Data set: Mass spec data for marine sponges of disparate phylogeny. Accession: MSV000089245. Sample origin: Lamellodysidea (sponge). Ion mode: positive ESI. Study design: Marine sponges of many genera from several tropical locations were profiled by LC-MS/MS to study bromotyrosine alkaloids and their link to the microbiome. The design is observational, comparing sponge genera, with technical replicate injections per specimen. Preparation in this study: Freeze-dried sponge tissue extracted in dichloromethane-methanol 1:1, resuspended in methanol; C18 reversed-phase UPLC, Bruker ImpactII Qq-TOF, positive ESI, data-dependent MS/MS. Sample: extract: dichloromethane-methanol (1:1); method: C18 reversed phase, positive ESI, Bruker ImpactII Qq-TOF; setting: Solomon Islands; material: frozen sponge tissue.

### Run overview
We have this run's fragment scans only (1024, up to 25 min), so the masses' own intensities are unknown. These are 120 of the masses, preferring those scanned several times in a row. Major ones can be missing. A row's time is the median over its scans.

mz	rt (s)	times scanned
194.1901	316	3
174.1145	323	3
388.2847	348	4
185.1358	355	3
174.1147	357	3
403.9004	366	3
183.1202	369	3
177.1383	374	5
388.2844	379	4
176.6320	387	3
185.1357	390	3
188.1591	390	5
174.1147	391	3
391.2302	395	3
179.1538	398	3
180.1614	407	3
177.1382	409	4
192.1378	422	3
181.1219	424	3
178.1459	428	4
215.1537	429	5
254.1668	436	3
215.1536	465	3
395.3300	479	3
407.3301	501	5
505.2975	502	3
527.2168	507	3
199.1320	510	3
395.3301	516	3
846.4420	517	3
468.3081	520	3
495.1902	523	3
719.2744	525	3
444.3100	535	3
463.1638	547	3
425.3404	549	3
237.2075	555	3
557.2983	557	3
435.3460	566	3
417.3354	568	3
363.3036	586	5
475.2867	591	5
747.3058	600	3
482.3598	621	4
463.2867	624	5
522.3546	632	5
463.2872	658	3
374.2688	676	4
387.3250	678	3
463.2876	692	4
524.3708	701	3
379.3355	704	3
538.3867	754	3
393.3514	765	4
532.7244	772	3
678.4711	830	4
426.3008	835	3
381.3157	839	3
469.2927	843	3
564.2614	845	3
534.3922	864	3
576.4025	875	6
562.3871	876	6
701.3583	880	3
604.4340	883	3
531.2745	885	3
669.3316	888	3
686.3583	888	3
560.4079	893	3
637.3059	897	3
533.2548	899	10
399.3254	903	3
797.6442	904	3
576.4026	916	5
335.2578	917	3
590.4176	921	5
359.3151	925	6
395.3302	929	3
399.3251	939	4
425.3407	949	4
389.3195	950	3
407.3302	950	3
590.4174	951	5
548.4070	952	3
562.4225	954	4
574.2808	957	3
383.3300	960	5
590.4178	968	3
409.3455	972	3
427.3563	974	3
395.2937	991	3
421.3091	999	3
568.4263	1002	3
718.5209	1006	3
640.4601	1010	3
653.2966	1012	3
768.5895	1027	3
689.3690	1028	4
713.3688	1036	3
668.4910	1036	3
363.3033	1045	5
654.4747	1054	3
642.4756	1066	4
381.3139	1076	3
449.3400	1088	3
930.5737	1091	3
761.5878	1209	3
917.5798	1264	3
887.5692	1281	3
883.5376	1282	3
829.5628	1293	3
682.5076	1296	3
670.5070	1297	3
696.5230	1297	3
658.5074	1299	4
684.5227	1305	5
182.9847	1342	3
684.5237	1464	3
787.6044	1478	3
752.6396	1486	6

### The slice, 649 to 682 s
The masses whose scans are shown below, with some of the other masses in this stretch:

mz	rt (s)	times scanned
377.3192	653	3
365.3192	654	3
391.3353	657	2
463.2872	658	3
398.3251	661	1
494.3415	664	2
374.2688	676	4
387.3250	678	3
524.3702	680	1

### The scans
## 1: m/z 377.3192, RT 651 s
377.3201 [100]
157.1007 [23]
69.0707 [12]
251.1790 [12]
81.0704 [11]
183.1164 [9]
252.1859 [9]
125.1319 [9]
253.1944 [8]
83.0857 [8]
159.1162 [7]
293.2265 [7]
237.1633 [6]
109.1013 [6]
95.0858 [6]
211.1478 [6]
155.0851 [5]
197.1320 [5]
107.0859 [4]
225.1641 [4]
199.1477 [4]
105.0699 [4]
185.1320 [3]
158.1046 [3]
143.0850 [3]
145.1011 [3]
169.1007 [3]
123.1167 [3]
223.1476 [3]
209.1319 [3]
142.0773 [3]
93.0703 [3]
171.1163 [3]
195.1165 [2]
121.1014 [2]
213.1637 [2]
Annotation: Ion formula probably C28H41+. (p = 0.79).
Peak formulas, by exact mass:
  m/z 377.3201 C28H41+ (precursor)
  m/z 293.2265 C22H29+ loss of C6H12
  m/z 253.1944 C19H25+
  m/z 252.1859 C19H24+•
  m/z 251.1790 C19H23+
  m/z 237.1633 C18H21+
  m/z 225.1641 C17H21+
  m/z 223.1476 C17H19+
  m/z 213.1637 C16H21+
  m/z 211.1478 C16H19+
  m/z 209.1319 C16H17+
  m/z 199.1477 C15H19+
  m/z 197.1320 C15H17+
  m/z 195.1165 C15H15+
  m/z 185.1320 C14H17+
  m/z 183.1164 C14H15+
  m/z 171.1163 C13H15+
  m/z 169.1007 C13H13+
  m/z 159.1162 C12H15+
  m/z 157.1007 C12H13+
  m/z 155.0851 C12H11+
  m/z 145.1011 C11H13+
  m/z 143.0850 C11H11+
  m/z 142.0773 C11H10+•
  m/z 125.1319 C9H17+
  m/z 123.1167 C9H15+
  m/z 121.1014 C9H13+
  m/z 109.1013 C8H13+
  m/z 107.0859 C8H11+
  m/z 105.0699 C8H9+
  m/z 95.0858 C7H11+
  m/z 93.0703 C7H9+
  m/z 83.0857 C6H11+
  m/z 81.0704 C6H9+
  m/z 69.0707 C5H9+

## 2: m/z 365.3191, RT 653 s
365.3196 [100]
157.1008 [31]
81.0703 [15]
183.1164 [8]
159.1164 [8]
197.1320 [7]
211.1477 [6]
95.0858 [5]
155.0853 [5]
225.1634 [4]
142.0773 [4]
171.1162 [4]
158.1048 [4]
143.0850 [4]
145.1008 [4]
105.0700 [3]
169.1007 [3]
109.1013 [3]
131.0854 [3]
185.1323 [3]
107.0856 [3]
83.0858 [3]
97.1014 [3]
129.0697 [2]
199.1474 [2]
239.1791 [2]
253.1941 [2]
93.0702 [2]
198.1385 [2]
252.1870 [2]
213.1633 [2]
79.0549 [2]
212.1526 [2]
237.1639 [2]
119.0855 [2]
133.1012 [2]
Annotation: Ion formula probably C27H41+. (p = 0.78).
Peak formulas, by exact mass:
  m/z 365.3196 C27H41+ (precursor)
  m/z 253.1941 C19H25+
  m/z 239.1791 C18H23+
  m/z 237.1639 C18H21+
  m/z 225.1634 C17H21+
  m/z 213.1633 C16H21+
  m/z 211.1477 C16H19+
  m/z 199.1474 C15H19+
  m/z 197.1320 C15H17+
  m/z 185.1323 C14H17+
  m/z 183.1164 C14H15+
  m/z 171.1162 C13H15+
  m/z 169.1007 C13H13+
  m/z 159.1164 C12H15+
  m/z 157.1008 C12H13+
  m/z 155.0853 C12H11+
  m/z 145.1008 C11H13+
  m/z 143.0850 C11H11+
  m/z 142.0773 C11H10+•
  m/z 133.1012 C10H13+
  m/z 131.0854 C10H11+
  m/z 129.0697 C10H9+
  m/z 119.0855 C9H11+
  m/z 109.1013 C8H13+
  m/z 107.0856 C8H11+
  m/z 105.0700 C8H9+
  m/z 97.1014 C7H13+
  m/z 95.0858 C7H11+
  m/z 93.0702 C7H9+
  m/z 83.0858 C6H11+
  m/z 81.0703 C6H9+
  m/z 79.0549 C6H7+

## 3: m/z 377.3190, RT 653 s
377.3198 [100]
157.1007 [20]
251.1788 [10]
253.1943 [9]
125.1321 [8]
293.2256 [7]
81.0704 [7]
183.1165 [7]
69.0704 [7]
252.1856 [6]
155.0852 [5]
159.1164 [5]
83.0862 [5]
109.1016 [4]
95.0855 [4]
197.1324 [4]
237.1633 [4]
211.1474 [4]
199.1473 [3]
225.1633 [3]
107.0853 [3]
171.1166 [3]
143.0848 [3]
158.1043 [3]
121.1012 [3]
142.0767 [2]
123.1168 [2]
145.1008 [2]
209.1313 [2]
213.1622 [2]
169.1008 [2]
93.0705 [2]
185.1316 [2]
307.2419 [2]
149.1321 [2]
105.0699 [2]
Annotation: Ion formula C28H41+; adduct and structure open. (p = 0.99).
Peak formulas, by exact mass:
  m/z 377.3198 C28H41+ (precursor)
  m/z 307.2419 C23H31+ loss of C5H10
  m/z 293.2256 C22H29+ loss of C6H12
  m/z 253.1943 C19H25+
  m/z 252.1856 C19H24+•
  m/z 251.1788 C19H23+
  m/z 237.1633 C18H21+
  m/z 225.1633 C17H21+
  m/z 211.1474 C16H19+
  m/z 209.1313 C16H17+
  m/z 199.1473 C15H19+
  m/z 197.1324 C15H17+
  m/z 185.1316 C14H17+
  m/z 183.1165 C14H15+
  m/z 171.1166 C13H15+
  m/z 169.1008 C13H13+
  m/z 159.1164 C12H15+
  m/z 157.1007 C12H13+
  m/z 155.0852 C12H11+
  m/z 149.1321 C11H17+
  m/z 145.1008 C11H13+
  m/z 143.0848 C11H11+
  m/z 142.0767 C11H10+•
  m/z 125.1321 C9H17+
  m/z 123.1168 C9H15+
  m/z 121.1012 C9H13+
  m/z 109.1016 C8H13+
  m/z 107.0853 C8H11+
  m/z 105.0699 C8H9+
  m/z 95.0855 C7H11+
  m/z 93.0705 C7H9+
  m/z 83.0862 C6H11+
  m/z 81.0704 C6H9+
  m/z 69.0704 C5H9+

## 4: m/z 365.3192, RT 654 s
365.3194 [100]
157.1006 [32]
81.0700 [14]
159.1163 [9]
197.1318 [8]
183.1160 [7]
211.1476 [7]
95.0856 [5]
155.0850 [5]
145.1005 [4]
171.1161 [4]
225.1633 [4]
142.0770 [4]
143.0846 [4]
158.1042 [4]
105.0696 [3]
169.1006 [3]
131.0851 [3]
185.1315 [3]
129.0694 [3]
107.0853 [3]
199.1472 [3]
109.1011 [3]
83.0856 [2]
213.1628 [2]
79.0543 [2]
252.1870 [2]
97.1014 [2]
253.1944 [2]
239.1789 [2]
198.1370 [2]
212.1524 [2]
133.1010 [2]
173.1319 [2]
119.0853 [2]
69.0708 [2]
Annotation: Ion formula C27H41+; adduct and structure open. (p = 0.93).
Peak formulas, by exact mass:
  m/z 365.3194 C27H41+ (precursor)
  m/z 253.1944 C19H25+
  m/z 239.1789 C18H23+
  m/z 225.1633 C17H21+
  m/z 213.1628 C16H21+
  m/z 211.1476 C16H19+
  m/z 199.1472 C15H19+
  m/z 197.1318 C15H17+
  m/z 185.1315 C14H17+
  m/z 183.1160 C14H15+
  m/z 173.1319 C13H17+
  m/z 171.1161 C13H15+
  m/z 169.1006 C13H13+
  m/z 159.1163 C12H15+
  m/z 157.1006 C12H13+
  m/z 155.0850 C12H11+
  m/z 145.1005 C11H13+
  m/z 143.0846 C11H11+
  m/z 142.0770 C11H10+•
  m/z 133.1010 C10H13+
  m/z 131.0851 C10H11+
  m/z 129.0694 C10H9+
  m/z 119.0853 C9H11+
  m/z 109.1011 C8H13+
  m/z 107.0853 C8H11+
  m/z 105.0696 C8H9+
  m/z 97.1014 C7H13+
  m/z 95.0856 C7H11+
  m/z 83.0856 C6H11+
  m/z 81.0700 C6H9+
  m/z 79.0543 C6H7+
  m/z 69.0708 C5H9+

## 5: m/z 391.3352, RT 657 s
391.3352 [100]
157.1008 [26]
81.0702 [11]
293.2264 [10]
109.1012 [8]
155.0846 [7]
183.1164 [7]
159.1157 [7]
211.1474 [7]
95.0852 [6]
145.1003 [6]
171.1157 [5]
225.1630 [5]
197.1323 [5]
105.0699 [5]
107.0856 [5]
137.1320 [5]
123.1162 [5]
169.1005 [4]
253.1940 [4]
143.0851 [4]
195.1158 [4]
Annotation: Ion formula probably C29H43+. (p = 0.76). Likely class: Steroids and steroid derivatives.
Peak formulas, by exact mass:
  m/z 391.3352 C29H43+ (precursor)
  m/z 293.2264 C22H29+ loss of C7H14
  m/z 253.1940 C19H25+
  m/z 225.1630 C17H21+
  m/z 211.1474 C16H19+
  m/z 197.1323 C15H17+
  m/z 195.1158 C15H15+
  m/z 183.1164 C14H15+
  m/z 171.1157 C13H15+
  m/z 169.1005 C13H13+
  m/z 159.1157 C12H15+
  m/z 157.1008 C12H13+
  m/z 155.0846 C12H11+
  m/z 145.1003 C11H13+
  m/z 143.0851 C11H11+
  m/z 137.1320 C10H17+
  m/z 123.1162 C9H15+
  m/z 109.1012 C8H13+
  m/z 107.0856 C8H11+
  m/z 105.0699 C8H9+
  m/z 95.0852 C7H11+
  m/z 81.0702 C6H9+

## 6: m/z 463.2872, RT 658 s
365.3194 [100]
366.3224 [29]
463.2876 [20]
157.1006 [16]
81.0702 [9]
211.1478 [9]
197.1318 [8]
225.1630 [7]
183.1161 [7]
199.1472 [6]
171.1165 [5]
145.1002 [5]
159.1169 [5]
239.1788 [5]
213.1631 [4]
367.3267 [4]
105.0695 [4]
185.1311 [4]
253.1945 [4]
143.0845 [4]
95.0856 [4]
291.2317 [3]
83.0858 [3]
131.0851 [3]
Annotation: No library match. Tentative formulas, best first: C27H43O4S+ 0.28. Fragments with one fitting formula: 171.1165 C13H15+, 157.1006 C12H13+, 145.1002 C11H13+, 81.0702 C6H9+.

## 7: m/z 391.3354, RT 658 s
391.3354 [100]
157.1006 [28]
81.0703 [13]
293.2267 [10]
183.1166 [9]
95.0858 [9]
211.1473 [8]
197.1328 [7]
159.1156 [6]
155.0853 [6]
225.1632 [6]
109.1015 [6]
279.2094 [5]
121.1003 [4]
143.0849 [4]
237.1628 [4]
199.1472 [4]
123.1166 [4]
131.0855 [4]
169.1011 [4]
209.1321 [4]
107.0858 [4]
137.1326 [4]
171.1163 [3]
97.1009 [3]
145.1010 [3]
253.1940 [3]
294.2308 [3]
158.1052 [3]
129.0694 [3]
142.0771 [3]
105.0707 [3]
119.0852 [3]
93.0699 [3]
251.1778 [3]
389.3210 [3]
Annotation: Ion formula probably C29H43+. (p = 0.76).
Peak formulas, by exact mass:
  m/z 391.3354 C29H43+ (precursor)
  m/z 293.2267 C22H29+ loss of C7H14
  m/z 279.2094 C21H27+
  m/z 253.1940 C19H25+
  m/z 251.1778 C19H23+
  m/z 237.1628 C18H21+
  m/z 225.1632 C17H21+
  m/z 211.1473 C16H19+
  m/z 209.1321 C16H17+
  m/z 199.1472 C15H19+
  m/z 197.1328 C15H17+
  m/z 183.1166 C14H15+
  m/z 171.1163 C13H15+
  m/z 169.1011 C13H13+
  m/z 157.1006 C12H13+
  m/z 155.0853 C12H11+
  m/z 145.1010 C11H13+
  m/z 143.0849 C11H11+
  m/z 142.0771 C11H10+•
  m/z 137.1326 C10H17+
  m/z 131.0855 C10H11+
  m/z 129.0694 C10H9+
  m/z 123.1166 C9H15+
  m/z 121.1003 C9H13+
  m/z 119.0852 C9H11+
  m/z 109.1015 C8H13+
  m/z 107.0858 C8H11+
  m/z 105.0707 C8H9+
  m/z 97.1009 C7H13+
  m/z 95.0858 C7H11+
  m/z 93.0699 C7H9+
  m/z 81.0703 C6H9+

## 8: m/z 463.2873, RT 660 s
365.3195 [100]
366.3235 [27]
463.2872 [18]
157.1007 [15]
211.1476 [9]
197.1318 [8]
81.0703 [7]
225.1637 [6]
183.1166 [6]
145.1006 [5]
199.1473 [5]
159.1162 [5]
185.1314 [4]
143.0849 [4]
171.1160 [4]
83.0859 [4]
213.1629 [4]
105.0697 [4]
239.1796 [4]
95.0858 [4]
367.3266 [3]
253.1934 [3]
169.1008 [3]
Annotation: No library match. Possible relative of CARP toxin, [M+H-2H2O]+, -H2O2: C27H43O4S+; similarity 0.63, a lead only. Tentative formulas, best first: C27H43O4S+ 0.32. Fragments with one fitting formula: 157.1007 C12H13+, 145.1006 C11H13+, 81.0703 C6H9+.

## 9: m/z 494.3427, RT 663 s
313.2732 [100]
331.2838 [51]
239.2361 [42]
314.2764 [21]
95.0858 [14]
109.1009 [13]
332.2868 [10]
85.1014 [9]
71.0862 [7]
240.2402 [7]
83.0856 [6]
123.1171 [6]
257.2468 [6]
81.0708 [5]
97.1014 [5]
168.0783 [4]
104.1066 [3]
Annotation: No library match. No confident formula. Fragments with one fitting formula: 123.1171 C9H15+, 109.1009 C8H13+, 95.0858 C7H11+, 85.1014 C6H13+, 83.0856 C6H11+, 71.0862 C5H11+.

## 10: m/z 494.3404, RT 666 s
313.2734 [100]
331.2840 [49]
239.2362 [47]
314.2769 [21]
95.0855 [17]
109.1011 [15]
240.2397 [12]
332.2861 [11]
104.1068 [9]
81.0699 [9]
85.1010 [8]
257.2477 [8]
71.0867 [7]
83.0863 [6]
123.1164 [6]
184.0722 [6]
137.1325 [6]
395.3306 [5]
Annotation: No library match. Tentative formulas, best first: C28H49NO4P+ 0.26. Fragments with one fitting formula: 137.1325 C10H17+, 123.1164 C9H15+, 109.1011 C8H13+, 104.1068 C5H14NO+, 95.0855 C7H11+, 85.1010 C6H13+, 83.0863 C6H11+, 81.0699 C6H9+.

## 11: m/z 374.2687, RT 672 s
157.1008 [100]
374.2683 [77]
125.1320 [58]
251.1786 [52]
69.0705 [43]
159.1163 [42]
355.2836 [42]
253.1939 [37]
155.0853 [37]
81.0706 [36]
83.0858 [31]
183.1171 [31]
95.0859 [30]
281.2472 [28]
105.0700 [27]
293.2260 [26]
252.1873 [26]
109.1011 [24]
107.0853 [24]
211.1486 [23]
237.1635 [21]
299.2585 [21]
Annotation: Ion formula C23H36NO3+; adduct and structure open. A better scan would help confirm this. (p = 0.92).
Peak formulas, by exact mass:
  m/z 374.2683 C23H36NO3+ (precursor)
  m/z 293.2260 C22H29+
  m/z 281.2472 C18H33O2+ loss of C5H3NO
  m/z 253.1939 C19H25+
  m/z 252.1873 C19H24+•
  m/z 211.1486 C16H19+
  m/z 183.1171 C14H15+
  m/z 159.1163 C12H15+
  m/z 157.1008 C12H13+
  m/z 155.0853 C12H11+
  m/z 125.1320 C9H17+
  m/z 109.1011 C8H13+
  m/z 107.0853 C8H11+
  m/z 105.0700 C8H9+
  m/z 95.0859 C7H11+
  m/z 83.0858 C6H11+
  m/z 81.0706 C6H9+
  m/z 69.0705 C5H9+

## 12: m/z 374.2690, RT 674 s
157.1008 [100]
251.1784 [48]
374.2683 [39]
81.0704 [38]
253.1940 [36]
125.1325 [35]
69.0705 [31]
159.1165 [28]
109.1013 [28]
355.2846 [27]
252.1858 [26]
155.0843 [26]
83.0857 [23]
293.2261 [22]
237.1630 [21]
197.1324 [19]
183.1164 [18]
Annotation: Ion formula C23H36NO3+; adduct and structure open. A better scan would help confirm this. (p = 0.94).
Peak formulas, by exact mass:
  m/z 374.2683 C23H36NO3+ (precursor)
  m/z 293.2261 C22H29+
  m/z 253.1940 C19H25+
  m/z 252.1858 C19H24+•
  m/z 197.1324 C15H17+
  m/z 183.1164 C14H15+
  m/z 159.1165 C12H15+
  m/z 157.1008 C12H13+
  m/z 125.1325 C9H17+
  m/z 109.1013 C8H13+
  m/z 83.0857 C6H11+
  m/z 81.0704 C6H9+
  m/z 69.0705 C5H9+

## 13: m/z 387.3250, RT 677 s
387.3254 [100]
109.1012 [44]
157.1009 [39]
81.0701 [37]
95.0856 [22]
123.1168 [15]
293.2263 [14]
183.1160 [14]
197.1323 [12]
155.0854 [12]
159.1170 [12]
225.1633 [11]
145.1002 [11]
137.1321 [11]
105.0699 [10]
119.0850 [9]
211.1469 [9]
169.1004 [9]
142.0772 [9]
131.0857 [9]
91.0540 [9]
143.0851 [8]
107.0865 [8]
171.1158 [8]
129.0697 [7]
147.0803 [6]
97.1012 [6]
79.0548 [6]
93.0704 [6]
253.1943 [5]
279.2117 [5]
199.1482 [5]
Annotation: Ion formula C26H43O2+; adduct and structure open. A better scan would help confirm this. (p = 0.91).
Peak formulas, by exact mass:
  m/z 387.3254 C26H43O2+ (precursor)
  m/z 211.1469 C16H19+
  m/z 199.1482 C15H19+
  m/z 197.1323 C15H17+
  m/z 183.1160 C14H15+
  m/z 171.1158 C13H15+
  m/z 169.1004 C13H13+
  m/z 159.1170 C12H15+
  m/z 157.1009 C12H13+
  m/z 155.0854 C12H11+
  m/z 147.0803 C10H11O+
  m/z 145.1002 C11H13+
  m/z 143.0851 C11H11+
  m/z 142.0772 C11H10+•
  m/z 137.1321 C10H17+
  m/z 131.0857 C10H11+
  m/z 129.0697 C10H9+
  m/z 123.1168 C9H15+
  m/z 119.0850 C9H11+
  m/z 109.1012 C8H13+
  m/z 105.0699 C8H9+
  m/z 97.1012 C7H13+
  m/z 95.0856 C7H11+
  m/z 93.0704 C7H9+
  m/z 91.0540 C7H7+
  m/z 81.0701 C6H9+
  m/z 79.0548 C6H7+

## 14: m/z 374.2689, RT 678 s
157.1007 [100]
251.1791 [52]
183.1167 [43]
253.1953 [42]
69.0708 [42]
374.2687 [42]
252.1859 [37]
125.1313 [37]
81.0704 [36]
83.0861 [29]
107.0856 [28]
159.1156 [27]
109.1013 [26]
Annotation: Ion formula probably C23H36NO3+. A better scan would help confirm this. (p = 0.83).
Peak formulas, by exact mass:
  m/z 374.2687 C23H36NO3+ (precursor)
  m/z 253.1953 C19H25+
  m/z 252.1859 C19H24+•
  m/z 183.1167 C14H15+
  m/z 157.1007 C12H13+
  m/z 109.1013 C8H13+
  m/z 107.0856 C8H11+
  m/z 83.0861 C6H11+
  m/z 81.0704 C6H9+
  m/z 69.0708 C5H9+

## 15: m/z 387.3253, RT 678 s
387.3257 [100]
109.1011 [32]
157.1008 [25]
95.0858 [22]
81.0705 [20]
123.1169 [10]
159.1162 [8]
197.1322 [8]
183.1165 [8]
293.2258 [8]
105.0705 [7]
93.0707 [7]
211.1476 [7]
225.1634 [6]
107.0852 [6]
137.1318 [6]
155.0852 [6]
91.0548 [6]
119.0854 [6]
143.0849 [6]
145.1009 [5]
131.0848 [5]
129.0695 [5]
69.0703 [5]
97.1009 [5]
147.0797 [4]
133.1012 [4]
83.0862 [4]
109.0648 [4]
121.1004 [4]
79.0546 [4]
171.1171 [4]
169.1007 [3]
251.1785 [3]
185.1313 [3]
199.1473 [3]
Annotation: Ion formula C26H43O2+; adduct and structure open. A better scan would help confirm this. (p = 0.94).
Peak formulas, by exact mass:
  m/z 387.3257 C26H43O2+ (precursor)
  m/z 211.1476 C16H19+
  m/z 199.1473 C15H19+
  m/z 197.1322 C15H17+
  m/z 185.1313 C14H17+
  m/z 183.1165 C14H15+
  m/z 171.1171 C13H15+
  m/z 169.1007 C13H13+
  m/z 159.1162 C12H15+
  m/z 157.1008 C12H13+
  m/z 155.0852 C12H11+
  m/z 147.0797 C10H11O+
  m/z 145.1009 C11H13+
  m/z 143.0849 C11H11+
  m/z 137.1318 C10H17+
  m/z 133.1012 C10H13+
  m/z 131.0848 C10H11+
  m/z 129.0695 C10H9+
  m/z 123.1169 C9H15+
  m/z 121.1004 C9H13+
  m/z 119.0854 C9H11+
  m/z 109.1011 C8H13+
  m/z 109.0648 C7H9O+
  m/z 107.0852 C8H11+
  m/z 105.0705 C8H9+
  m/z 97.1009 C7H13+
  m/z 95.0858 C7H11+
  m/z 93.0707 C7H9+
  m/z 91.0548 C7H7+
  m/z 83.0862 C6H11+
  m/z 81.0705 C6H9+
  m/z 79.0546 C6H7+
  m/z 69.0703 C5H9+

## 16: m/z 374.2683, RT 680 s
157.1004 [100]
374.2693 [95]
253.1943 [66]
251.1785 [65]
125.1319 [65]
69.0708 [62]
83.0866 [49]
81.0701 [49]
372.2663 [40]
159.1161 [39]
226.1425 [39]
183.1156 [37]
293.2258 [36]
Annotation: Ion formula probably C23H36NO3+. A better scan would help confirm this. (p = 0.74).
Peak formulas, by exact mass:
  m/z 293.2258 C22H29+
  m/z 253.1943 C19H25+
  m/z 226.1425 C12H20NO3+
  m/z 159.1161 C12H15+
  m/z 157.1004 C12H13+
  m/z 125.1319 C9H17+
  m/z 81.0701 C6H9+
  m/z 69.0708 C5H9+

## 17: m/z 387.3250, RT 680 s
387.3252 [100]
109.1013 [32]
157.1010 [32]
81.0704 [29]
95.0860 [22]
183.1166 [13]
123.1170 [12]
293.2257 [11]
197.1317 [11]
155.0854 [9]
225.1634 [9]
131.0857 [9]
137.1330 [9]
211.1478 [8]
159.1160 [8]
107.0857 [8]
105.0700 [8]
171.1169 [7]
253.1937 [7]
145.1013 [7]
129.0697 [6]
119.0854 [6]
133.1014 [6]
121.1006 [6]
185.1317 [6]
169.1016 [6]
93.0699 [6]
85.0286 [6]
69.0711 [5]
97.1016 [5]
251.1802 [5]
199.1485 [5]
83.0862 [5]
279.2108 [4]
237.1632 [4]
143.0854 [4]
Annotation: Ion formula probably C26H43O2+. A better scan would help confirm this. (p = 0.89).
Peak formulas, by exact mass:
  m/z 387.3252 C26H43O2+ (precursor)
  m/z 211.1478 C16H19+
  m/z 199.1485 C15H19+
  m/z 197.1317 C15H17+
  m/z 185.1317 C14H17+
  m/z 183.1166 C14H15+
  m/z 171.1169 C13H15+
  m/z 169.1016 C13H13+
  m/z 159.1160 C12H15+
  m/z 157.1010 C12H13+
  m/z 155.0854 C12H11+
  m/z 145.1013 C11H13+
  m/z 143.0854 C11H11+
  m/z 137.1330 C10H17+
  m/z 133.1014 C10H13+
  m/z 131.0857 C10H11+
  m/z 129.0697 C10H9+
  m/z 123.1170 C9H15+
  m/z 121.1006 C9H13+
  m/z 119.0854 C9H11+
  m/z 109.1013 C8H13+
  m/z 107.0857 C8H11+
  m/z 105.0700 C8H9+
  m/z 97.1016 C7H13+
  m/z 95.0860 C7H11+
  m/z 93.0699 C7H9+
  m/z 85.0286 C4H5O2+
  m/z 83.0862 C6H11+
  m/z 81.0704 C6H9+

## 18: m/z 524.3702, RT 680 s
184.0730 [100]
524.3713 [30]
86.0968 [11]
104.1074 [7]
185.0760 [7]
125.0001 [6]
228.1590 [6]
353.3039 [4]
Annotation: Level 3: LPC 18:0 | C26H54NO7P | [M+H]+. The spectrum gives chain length, not branching or attachment site.
Peak formulas, by exact mass:
  m/z 524.3713 C26H55NO7P+ (precursor)
  m/z 353.3039 C22H41O3+
  m/z 228.1590 C12H22NO3+
  m/z 184.0730 C5H15NO4P+
  m/z 125.0001 C2H6O4P+
  m/z 104.1074 C5H14NO+
  m/z 86.0968 C5H12N+

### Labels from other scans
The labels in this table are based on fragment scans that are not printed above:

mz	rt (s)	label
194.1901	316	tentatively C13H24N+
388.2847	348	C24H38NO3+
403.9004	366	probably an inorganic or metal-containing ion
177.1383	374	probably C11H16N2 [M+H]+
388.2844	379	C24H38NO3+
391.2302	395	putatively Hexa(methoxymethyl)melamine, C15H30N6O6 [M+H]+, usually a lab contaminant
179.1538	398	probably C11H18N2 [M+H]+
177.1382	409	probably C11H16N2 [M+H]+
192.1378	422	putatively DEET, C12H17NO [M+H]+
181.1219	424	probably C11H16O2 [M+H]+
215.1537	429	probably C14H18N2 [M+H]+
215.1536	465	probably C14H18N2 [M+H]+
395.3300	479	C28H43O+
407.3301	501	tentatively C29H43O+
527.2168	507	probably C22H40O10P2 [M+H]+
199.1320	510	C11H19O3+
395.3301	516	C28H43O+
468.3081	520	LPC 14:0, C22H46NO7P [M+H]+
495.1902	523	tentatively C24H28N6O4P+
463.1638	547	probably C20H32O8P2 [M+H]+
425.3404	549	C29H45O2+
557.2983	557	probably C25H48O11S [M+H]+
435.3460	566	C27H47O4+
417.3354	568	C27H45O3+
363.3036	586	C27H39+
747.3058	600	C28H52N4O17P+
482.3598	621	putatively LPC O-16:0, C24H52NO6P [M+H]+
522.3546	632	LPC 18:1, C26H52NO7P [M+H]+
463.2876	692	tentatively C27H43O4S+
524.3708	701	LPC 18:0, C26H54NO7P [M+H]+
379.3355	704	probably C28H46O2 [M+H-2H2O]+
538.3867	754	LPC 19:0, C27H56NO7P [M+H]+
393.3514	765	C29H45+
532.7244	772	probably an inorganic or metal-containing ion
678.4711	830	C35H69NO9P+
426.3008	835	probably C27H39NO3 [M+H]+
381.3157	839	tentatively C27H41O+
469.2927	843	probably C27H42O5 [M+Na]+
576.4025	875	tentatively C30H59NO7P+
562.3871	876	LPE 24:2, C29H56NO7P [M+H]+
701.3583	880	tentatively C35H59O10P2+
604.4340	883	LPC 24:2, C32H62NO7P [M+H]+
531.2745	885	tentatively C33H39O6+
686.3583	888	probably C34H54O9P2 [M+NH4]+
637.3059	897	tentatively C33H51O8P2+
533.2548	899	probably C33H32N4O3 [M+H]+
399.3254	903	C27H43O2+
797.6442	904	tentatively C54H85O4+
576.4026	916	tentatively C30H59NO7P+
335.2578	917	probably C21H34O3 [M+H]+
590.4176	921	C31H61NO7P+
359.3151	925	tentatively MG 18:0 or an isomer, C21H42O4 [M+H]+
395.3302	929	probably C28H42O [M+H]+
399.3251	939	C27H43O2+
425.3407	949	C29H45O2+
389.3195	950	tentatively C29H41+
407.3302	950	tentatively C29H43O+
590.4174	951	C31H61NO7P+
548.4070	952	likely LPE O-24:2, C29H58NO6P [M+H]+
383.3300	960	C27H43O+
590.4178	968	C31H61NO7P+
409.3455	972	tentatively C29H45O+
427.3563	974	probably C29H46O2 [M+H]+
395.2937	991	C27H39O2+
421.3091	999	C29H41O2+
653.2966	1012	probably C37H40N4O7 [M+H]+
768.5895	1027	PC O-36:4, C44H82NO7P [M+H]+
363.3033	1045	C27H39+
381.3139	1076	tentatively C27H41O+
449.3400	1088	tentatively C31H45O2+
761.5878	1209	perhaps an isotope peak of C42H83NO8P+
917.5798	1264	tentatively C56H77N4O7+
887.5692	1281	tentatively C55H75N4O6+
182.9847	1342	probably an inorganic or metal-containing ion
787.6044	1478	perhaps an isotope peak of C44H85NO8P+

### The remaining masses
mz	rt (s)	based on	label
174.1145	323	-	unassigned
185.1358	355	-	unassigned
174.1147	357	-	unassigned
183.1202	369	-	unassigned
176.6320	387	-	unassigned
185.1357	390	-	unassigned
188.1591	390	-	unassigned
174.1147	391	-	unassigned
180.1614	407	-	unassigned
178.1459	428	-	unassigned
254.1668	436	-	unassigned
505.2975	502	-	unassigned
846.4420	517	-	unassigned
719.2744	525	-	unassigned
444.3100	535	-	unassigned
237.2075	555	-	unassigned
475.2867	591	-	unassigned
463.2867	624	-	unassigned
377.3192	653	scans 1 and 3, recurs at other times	tentatively C28H41+ (perhaps background, or a peak's tail)
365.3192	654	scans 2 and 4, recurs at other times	tentatively C27H41+ (perhaps background, or a peak's tail)
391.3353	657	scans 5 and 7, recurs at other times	tentatively C29H43+ (perhaps background, or a peak's tail)
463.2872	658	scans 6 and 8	unassigned
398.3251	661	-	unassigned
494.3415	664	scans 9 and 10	unassigned
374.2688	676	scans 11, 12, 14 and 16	probably C23H36NO3+
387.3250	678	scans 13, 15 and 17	probably C26H43O2+
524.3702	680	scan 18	LPC 18:0, C26H54NO7P [M+H]+
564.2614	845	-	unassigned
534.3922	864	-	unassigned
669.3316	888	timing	probably [M+H]+ of the molecule that gives 686.3583 (C34H54O9P2)
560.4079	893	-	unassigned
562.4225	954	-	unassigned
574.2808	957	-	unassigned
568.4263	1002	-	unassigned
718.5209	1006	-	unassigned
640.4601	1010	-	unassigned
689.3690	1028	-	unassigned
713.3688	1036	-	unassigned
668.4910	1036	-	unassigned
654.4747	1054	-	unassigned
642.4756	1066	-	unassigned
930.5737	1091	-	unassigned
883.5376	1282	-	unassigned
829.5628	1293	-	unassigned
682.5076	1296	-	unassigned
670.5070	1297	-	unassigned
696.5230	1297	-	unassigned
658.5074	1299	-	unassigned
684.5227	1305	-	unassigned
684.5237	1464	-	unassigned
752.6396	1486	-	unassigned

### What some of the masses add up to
- At 888 s, 2 masses probably come from one molecule, C34H54O9P2: 686.3583 [M+NH4]+ and 669.3316 [M+H]+.